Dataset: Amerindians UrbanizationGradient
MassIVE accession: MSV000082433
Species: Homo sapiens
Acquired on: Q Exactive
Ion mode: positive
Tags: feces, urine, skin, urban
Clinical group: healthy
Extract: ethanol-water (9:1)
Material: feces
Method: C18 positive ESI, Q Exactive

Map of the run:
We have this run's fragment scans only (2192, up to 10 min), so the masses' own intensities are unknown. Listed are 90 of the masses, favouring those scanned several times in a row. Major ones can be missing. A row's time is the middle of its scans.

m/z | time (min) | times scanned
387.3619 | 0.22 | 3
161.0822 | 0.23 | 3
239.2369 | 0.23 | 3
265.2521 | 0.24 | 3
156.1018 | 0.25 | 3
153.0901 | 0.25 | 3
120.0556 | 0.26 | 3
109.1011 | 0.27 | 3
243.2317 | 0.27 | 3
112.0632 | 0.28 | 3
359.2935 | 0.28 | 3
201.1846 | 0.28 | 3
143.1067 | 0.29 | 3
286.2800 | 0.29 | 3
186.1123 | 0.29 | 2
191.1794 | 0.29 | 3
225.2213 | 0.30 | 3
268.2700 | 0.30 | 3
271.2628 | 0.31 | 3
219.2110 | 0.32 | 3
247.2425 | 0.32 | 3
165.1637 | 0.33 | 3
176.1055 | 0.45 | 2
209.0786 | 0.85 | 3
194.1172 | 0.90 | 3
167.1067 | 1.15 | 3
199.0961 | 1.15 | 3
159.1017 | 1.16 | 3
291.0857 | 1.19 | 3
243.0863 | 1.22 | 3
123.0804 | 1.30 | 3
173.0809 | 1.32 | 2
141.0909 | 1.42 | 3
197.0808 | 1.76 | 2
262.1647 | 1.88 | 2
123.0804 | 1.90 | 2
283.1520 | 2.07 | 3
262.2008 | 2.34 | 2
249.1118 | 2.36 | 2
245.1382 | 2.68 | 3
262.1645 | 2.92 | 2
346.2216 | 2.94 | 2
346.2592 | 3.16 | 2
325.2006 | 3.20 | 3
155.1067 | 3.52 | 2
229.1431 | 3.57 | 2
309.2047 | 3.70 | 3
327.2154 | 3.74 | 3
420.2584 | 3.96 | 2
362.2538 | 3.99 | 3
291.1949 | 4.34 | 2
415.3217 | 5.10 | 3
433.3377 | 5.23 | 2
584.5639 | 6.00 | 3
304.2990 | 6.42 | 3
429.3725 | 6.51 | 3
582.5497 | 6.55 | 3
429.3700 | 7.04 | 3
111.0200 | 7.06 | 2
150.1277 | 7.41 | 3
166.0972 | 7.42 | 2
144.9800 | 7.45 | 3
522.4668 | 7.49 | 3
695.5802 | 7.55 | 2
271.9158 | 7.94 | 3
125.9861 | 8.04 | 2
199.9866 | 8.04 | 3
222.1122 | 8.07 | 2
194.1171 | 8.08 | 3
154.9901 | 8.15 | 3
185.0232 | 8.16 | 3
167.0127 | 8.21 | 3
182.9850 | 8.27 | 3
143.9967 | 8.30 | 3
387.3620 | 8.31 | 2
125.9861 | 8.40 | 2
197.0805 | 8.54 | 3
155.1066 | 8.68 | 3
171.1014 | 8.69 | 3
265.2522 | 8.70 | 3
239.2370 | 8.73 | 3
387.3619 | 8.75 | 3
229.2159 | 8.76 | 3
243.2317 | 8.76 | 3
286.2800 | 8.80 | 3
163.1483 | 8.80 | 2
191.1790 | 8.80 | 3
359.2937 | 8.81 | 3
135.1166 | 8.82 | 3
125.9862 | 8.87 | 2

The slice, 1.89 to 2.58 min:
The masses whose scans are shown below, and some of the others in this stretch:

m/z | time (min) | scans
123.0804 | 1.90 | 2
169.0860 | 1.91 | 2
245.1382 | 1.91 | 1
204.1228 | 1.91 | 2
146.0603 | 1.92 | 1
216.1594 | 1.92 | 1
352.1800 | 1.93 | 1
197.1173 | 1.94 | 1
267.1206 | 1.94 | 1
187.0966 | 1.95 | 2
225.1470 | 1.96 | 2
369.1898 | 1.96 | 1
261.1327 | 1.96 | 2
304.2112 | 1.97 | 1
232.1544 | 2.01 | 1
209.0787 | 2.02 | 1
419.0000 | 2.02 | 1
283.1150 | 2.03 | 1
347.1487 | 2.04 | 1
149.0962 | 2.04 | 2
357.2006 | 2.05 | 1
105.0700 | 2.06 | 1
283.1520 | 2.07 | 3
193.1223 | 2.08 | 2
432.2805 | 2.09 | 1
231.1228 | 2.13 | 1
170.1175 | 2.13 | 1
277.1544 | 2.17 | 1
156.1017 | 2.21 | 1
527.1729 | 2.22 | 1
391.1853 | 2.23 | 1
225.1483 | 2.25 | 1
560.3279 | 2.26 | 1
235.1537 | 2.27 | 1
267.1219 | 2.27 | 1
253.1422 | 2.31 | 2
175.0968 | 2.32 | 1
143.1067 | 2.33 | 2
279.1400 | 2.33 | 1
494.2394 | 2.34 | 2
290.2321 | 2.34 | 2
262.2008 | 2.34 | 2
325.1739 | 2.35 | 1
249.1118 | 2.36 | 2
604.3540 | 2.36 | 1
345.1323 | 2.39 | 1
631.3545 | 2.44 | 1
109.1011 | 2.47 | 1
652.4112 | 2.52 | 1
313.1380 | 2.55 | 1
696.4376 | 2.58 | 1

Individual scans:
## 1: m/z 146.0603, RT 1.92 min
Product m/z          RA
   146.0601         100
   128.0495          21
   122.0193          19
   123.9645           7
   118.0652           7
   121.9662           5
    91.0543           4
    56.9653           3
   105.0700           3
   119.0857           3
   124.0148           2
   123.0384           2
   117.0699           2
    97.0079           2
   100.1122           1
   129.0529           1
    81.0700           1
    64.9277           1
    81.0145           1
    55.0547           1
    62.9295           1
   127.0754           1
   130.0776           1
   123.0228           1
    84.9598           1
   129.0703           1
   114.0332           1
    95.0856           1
The ion is C9H8NO+.

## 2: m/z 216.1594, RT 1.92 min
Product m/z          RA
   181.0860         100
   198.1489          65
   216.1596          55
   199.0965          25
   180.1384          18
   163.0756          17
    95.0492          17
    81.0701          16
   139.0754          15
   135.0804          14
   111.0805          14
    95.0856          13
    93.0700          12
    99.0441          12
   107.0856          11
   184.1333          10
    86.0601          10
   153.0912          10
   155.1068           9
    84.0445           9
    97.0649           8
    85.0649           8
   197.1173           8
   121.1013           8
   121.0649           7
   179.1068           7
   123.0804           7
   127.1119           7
The ion is C11H22NO3+. Estimated probability 0.99.
Assigned peaks:
- 81.0701 C6H9+
- 84.0445 C4H6NO+
- 85.0649 C5H9O+
- 86.0601 C4H8NO+
- 93.0700 C7H9+
- 95.0492 C6H7O+
- 95.0856 C7H11+
- 97.0649 C6H9O+
- 99.0441 C5H7O2+
- 107.0856 C8H11+
- 111.0805 C7H11O+
- 121.0649 C8H9O+
- 123.0804 C8H11O+
- 127.1119 C8H15O+
- 135.0804 C9H11O+
- 139.0754 C8H11O2+
- 153.0912 C9H13O2+
- 155.1068 C9H15O2+
- 180.1384 C11H18NO+
- 184.1333 C10H18NO2+
- 198.1489 C11H20NO2+
- 216.1596 C11H22NO3+ precursor

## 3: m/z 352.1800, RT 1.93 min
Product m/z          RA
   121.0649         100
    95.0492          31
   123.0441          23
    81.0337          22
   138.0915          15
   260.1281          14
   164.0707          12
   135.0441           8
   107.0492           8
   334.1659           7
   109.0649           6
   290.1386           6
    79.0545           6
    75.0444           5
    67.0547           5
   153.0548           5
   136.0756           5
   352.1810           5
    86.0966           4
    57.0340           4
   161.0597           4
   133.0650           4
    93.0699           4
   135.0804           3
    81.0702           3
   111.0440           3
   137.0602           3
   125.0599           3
By mass alone: 79.0545 C6H7+, 75.0444 C3H7O2+, 67.0547 C5H7+.

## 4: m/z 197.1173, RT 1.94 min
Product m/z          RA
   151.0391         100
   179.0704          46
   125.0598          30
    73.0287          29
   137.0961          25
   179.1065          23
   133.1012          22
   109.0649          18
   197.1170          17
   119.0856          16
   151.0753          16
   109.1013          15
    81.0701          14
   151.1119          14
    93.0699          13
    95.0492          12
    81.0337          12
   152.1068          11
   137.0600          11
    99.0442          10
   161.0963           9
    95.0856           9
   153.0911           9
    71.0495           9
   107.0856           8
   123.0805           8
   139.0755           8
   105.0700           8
The ion is C11H17O3+. Estimated probability 1.00.
Assigned peaks:
- 71.0495 C4H7O+
- 73.0287 C3H5O2+
- 81.0337 C5H5O+
- 81.0701 C6H9+
- 93.0699 C7H9+
- 95.0492 C6H7O+
- 95.0856 C7H11+
- 99.0442 C5H7O2+
- 105.0700 C8H9+
- 107.0856 C8H11+
- 109.0649 C7H9O+
- 109.1013 C8H13+
- 119.0856 C9H11+
- 123.0805 C8H11O+
- 125.0598 C7H9O2+
- 137.0600 C8H9O2+
- 137.0961 C9H13O+
- 139.0755 C8H11O2+
- 151.0753 C9H11O2+
- 151.1119 C10H15O+
- 153.0911 C9H13O2+
- 161.0963 C11H13O+
- 179.1065 C11H15O2+
- 197.1170 C11H17O3+ precursor
Structure candidates for C11H16O3 [M+H]+, most likely first:
- Loliolide, CC1(C)CC(O)CC2(C)OC(=O)C=C12, p=0.10
- none of these, p=0.90

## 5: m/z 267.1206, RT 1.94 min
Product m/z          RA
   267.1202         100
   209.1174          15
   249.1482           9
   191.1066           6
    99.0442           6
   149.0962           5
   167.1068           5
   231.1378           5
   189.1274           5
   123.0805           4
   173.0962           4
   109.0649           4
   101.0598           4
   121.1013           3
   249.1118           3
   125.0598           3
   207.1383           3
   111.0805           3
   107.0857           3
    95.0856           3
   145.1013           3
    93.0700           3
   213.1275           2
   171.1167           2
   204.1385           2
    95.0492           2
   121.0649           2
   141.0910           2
Likely formula C12H20O5 ([M+Na]+, ion C12H20NaO5+). Estimated probability 0.87.
Assigned peaks:
- 93.0700 C7H9+
- 95.0492 C6H7O+
- 95.0856 C7H11+
- 99.0442 C5H7O2+
- 101.0598 C5H9O2+
- 107.0857 C8H11+
- 109.0649 C7H9O+
- 111.0805 C7H11O+
- 121.0649 C8H9O+
- 123.0805 C8H11O+
- 125.0598 C7H9O2+
- 141.0910 C8H13O2+
- 145.1013 C11H13+
- 149.0962 C10H13O+
- 167.1068 C10H15O2+
- 173.0962 C12H13O+
- 191.1066 C12H15O2+
- 209.1174 C12H17O3+
- 267.1202 C12H20NaO5+ precursor

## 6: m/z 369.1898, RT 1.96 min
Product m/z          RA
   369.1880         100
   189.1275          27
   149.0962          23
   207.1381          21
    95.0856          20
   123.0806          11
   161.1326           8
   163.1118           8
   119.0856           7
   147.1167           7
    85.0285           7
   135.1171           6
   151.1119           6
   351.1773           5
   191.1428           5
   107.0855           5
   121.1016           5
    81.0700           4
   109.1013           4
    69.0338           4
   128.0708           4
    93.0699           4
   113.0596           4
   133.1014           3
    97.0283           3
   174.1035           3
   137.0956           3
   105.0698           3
Mass differences fit C6H10O5 to 207.1381, C6H12O6 to 189.1275. By mass alone: 161.1326 C12H17+, 147.1167 C11H15+, 119.0856 C9H11+, 109.1013 C8H13+, 107.0855 C8H11+, 105.0698 C8H9+, 95.0856 C7H11+, 93.0699 C7H9+, 85.0285 C4H5O2+, 81.0700 C6H9+, 69.0338 C4H5O+.

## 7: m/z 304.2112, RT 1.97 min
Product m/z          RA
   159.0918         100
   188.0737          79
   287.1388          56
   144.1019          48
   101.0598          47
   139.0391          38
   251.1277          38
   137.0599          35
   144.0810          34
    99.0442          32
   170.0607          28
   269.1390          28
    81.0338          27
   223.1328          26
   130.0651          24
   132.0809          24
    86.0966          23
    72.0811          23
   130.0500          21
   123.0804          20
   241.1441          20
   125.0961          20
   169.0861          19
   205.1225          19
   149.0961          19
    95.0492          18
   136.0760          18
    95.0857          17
Ion formula probably C15H30NO5+. A better scan would help confirm this. Estimated probability 0.83.
Assigned peaks:
- 72.0811 C4H10N+
- 81.0338 C5H5O+
- 86.0966 C5H12N+
- 95.0492 C6H7O+
- 95.0857 C7H11+
- 99.0442 C5H7O2+
- 101.0598 C5H9O2+
- 123.0804 C8H11O+
- 130.0500 C5H8NO3+
- 130.0651 C9H8N+
- 132.0809 C9H10N+
- 136.0760 C8H10NO+
- 137.0599 C8H9O2+
- 139.0391 C7H7O3+
- 144.0810 C10H10N+
- 144.1019 C7H14NO2+
- 149.0961 C10H13O+
- 205.1225 C13H17O2+
- 223.1328 C13H19O3+
- 241.1441 C13H21O4+

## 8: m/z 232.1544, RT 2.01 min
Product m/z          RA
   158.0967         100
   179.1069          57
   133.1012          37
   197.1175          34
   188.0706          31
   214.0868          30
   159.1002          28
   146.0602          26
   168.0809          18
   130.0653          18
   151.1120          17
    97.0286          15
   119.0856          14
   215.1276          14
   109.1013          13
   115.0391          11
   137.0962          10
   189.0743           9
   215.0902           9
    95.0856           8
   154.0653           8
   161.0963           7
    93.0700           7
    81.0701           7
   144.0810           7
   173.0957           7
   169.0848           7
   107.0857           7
Likely formula C11H18O4 ([M+NH4]+, ion C11H22NO4+). Estimated probability 0.98.
Assigned peaks:
- 81.0701 C6H9+
- 93.0700 C7H9+
- 95.0856 C7H11+
- 97.0286 C5H5O2+
- 107.0857 C8H11+
- 109.1013 C8H13+
- 115.0391 C5H7O3+
- 119.0856 C9H11+
- 137.0962 C9H13O+
- 151.1120 C10H15O+
- 161.0963 C11H13O+
- 179.1069 C11H15O2+
- 197.1175 C11H17O3+
- 215.1276 C11H19O4+

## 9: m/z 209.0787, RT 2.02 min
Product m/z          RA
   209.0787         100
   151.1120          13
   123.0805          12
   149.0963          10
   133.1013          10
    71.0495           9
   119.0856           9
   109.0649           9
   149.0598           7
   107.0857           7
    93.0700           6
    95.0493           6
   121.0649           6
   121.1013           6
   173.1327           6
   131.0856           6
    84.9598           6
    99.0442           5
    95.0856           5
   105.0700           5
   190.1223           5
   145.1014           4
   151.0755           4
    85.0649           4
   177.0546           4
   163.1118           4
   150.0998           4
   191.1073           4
By mass alone: 107.0857 C8H11+, 95.0856 C7H11+, 93.0700 C7H9+, 71.0495 C4H7O+.

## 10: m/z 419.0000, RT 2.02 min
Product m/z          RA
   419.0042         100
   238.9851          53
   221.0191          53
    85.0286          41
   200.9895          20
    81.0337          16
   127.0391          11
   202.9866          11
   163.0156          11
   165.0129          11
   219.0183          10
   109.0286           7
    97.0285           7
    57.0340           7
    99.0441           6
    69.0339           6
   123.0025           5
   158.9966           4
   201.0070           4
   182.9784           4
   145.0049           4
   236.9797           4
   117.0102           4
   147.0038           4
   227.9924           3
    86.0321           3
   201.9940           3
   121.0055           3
By mass alone: 85.0286 C4H5O2+, 69.0339 C4H5O+, 57.0340 C3H5O+.

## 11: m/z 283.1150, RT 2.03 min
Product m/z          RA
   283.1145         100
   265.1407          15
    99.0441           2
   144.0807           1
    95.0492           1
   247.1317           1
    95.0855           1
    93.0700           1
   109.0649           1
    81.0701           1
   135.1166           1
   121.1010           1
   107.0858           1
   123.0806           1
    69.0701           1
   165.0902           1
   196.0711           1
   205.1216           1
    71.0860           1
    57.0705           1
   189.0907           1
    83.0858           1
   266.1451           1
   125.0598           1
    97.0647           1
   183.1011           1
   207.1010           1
Ion formula probably C12H20NaO6+. Another ion of the same compound would help confirm this.

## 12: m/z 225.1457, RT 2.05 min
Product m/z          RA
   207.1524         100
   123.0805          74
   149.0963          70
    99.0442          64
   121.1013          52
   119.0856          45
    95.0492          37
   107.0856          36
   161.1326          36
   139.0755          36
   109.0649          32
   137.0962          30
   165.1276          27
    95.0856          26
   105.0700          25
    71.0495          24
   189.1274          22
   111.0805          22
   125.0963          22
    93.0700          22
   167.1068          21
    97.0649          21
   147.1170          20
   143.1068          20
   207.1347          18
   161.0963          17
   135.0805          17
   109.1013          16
Mass differences fit H2O to 207.1347. By mass alone: 71.0495 C4H7O+.

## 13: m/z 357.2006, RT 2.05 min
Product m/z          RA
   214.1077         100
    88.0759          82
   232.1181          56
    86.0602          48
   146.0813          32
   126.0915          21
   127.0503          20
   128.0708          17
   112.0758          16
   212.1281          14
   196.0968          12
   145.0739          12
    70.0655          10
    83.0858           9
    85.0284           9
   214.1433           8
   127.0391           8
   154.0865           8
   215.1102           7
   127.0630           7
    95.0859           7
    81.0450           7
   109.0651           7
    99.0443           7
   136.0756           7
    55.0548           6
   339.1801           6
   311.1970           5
Tentative formulas, best first: C17H29N2O6+ 0.72. The first would be C17H28N2O6 as [M+H]+. Under C17H29N2O6+: fragments: 311.1970 C16H27N2O4+, 232.1181 C10H18NO5+, 214.1433 C11H20NO3+, 214.1077 C10H16NO4+, 212.1281 C11H18NO3+, 196.0968 C10H14NO3+, 154.0865 C8H12NO2+, 146.0813 C6H12NO3+, 136.0756 C8H10NO+, 128.0708 C6H10NO2+, 127.0503 C5H7N2O2+, 127.0391 C6H7O3+, 126.0915 C7H12NO+, 112.0758 C6H10NO+, 109.0651 C7H9O+, 99.0443 C5H7O2+, 95.0859 C7H11+, 88.0759 C4H10NO+, 86.0602 C4H8NO+, 85.0284 C4H5O2+, 83.0858 C6H11+, 81.0450 C4H5N2+, 70.0655 C4H8N+, 55.0548 C4H7+.

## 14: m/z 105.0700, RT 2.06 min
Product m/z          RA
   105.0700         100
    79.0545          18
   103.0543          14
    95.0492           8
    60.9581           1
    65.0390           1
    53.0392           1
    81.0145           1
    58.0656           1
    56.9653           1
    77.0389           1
The ion is C8H9+.

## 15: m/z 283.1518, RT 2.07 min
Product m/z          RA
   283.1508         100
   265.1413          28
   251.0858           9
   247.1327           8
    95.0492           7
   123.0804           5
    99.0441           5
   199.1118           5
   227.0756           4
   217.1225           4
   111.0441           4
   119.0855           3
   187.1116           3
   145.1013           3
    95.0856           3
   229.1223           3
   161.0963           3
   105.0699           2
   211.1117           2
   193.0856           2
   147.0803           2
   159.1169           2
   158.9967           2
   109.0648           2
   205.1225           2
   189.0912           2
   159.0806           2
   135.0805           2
Mass differences fit H2O to 265.1413. By mass alone: 159.1169 C12H15+, 145.1013 C11H13+, 119.0855 C9H11+, 105.0699 C8H9+, 95.0856 C7H11+.

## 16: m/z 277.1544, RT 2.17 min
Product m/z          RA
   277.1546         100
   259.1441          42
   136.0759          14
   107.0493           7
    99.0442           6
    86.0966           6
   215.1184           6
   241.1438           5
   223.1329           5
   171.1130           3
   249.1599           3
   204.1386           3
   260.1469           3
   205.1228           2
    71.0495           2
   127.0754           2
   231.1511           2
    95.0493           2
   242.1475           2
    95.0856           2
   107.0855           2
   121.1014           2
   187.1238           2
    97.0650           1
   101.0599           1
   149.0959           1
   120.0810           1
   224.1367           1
Tentatively Cyclo(Tyr-Leu), CC(C)CC1NC(=O)C(Cc2ccc(O)cc2)NC1=O or a related isomer (C15H20N2O3, [M+H]+). Estimated probability 0.55.
Assigned peaks:
- 71.0495 C4H7O+
- 86.0966 C5H12N+
- 99.0442 C5H7O2+
- 107.0493 C7H7O+
- 127.0754 C7H11O2+
- 136.0759 C8H10NO+
- 171.1130 C8H15N2O2+
- 204.1386 C13H18NO+
- 205.1228 C13H17O2+
- 215.1184 C13H15N2O+
- 223.1329 C13H19O3+
- 249.1599 C14H21N2O2+
- 259.1441 C15H19N2O2+
- 277.1546 C15H21N2O3+ precursor

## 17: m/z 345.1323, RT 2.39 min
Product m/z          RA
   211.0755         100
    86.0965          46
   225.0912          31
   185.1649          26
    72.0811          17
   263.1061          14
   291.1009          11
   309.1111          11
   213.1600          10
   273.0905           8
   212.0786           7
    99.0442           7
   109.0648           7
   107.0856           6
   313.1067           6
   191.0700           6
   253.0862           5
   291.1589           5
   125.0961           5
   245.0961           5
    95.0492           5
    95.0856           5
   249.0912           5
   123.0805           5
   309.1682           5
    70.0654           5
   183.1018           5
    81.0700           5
Mass differences fit 2 H2O to 309.1111, 3 H2O to 291.1009. By mass alone: 107.0856 C8H11+, 95.0856 C7H11+, 86.0965 C5H12N+, 72.0811 C4H10N+.

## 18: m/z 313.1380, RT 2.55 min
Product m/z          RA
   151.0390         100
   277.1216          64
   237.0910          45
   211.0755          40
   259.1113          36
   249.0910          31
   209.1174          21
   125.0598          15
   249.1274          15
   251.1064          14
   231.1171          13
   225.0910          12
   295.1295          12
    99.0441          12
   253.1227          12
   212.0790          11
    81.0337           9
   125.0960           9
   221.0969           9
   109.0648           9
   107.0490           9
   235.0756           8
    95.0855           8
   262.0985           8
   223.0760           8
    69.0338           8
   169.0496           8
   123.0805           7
By mass alone: 95.0855 C7H11+, 69.0338 C4H5O+.

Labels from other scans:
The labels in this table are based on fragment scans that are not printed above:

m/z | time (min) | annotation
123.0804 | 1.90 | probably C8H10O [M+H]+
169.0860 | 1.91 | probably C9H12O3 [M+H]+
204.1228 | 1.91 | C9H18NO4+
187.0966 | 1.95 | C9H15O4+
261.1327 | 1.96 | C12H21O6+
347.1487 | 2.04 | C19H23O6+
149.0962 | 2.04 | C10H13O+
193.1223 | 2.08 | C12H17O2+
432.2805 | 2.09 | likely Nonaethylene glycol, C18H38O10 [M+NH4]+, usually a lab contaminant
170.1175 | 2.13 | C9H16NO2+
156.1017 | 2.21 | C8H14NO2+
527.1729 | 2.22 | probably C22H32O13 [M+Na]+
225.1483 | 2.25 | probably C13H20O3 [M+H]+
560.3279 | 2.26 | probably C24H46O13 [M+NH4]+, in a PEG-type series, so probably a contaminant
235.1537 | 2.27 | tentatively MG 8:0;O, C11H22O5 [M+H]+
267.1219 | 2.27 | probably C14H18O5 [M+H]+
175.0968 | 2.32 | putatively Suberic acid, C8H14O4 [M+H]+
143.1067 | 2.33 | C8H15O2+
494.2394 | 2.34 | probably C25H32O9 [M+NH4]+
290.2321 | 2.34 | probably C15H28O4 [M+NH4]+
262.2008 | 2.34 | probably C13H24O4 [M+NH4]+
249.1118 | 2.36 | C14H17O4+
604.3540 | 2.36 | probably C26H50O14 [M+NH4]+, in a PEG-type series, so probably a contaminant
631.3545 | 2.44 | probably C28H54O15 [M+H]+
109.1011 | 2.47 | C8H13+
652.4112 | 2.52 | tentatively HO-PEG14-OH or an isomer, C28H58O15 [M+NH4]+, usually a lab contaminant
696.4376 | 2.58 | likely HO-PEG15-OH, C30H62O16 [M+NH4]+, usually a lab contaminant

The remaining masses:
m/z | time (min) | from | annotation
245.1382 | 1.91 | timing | probably [M+H]+ of the molecule that gives 267.1206 (C12H20O5)
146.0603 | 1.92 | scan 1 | probably C9H8NO+
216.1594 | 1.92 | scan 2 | C11H22NO3+
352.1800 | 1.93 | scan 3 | no label
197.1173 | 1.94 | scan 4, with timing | probably [M+H-H2O]+ of the molecule that gives 232.1544 (C11H18O4)
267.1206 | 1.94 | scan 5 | probably C12H20O5 [M+Na]+
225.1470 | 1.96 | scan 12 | no label
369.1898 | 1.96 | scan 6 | no label
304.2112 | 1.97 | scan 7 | tentatively C15H30NO5+
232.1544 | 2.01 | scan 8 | probably C11H18O4 [M+NH4]+
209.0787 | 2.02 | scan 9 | no label
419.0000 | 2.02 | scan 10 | no label
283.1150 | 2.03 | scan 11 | tentatively C12H20NaO6+
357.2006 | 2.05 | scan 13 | no label
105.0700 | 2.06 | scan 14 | probably C8H9+
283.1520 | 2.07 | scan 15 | no label
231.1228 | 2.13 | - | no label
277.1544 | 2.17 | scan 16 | tentatively Cyclo(Tyr-Leu) or an isomer, C15H20N2O3 [M+H]+
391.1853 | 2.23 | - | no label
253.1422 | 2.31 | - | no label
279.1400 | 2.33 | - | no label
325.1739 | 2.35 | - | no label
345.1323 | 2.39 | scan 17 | no label
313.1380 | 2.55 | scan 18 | no label

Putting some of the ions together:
- At 1.94 min, 2 masses probably come from one molecule, C12H20O5: 267.1206 [M+Na]+ and 245.1382 [M+H]+.
- At 2.01 min, 2 masses probably come from one molecule, C11H18O4: 232.1544 [M+NH4]+ and 197.1173 [M+H-H2O]+.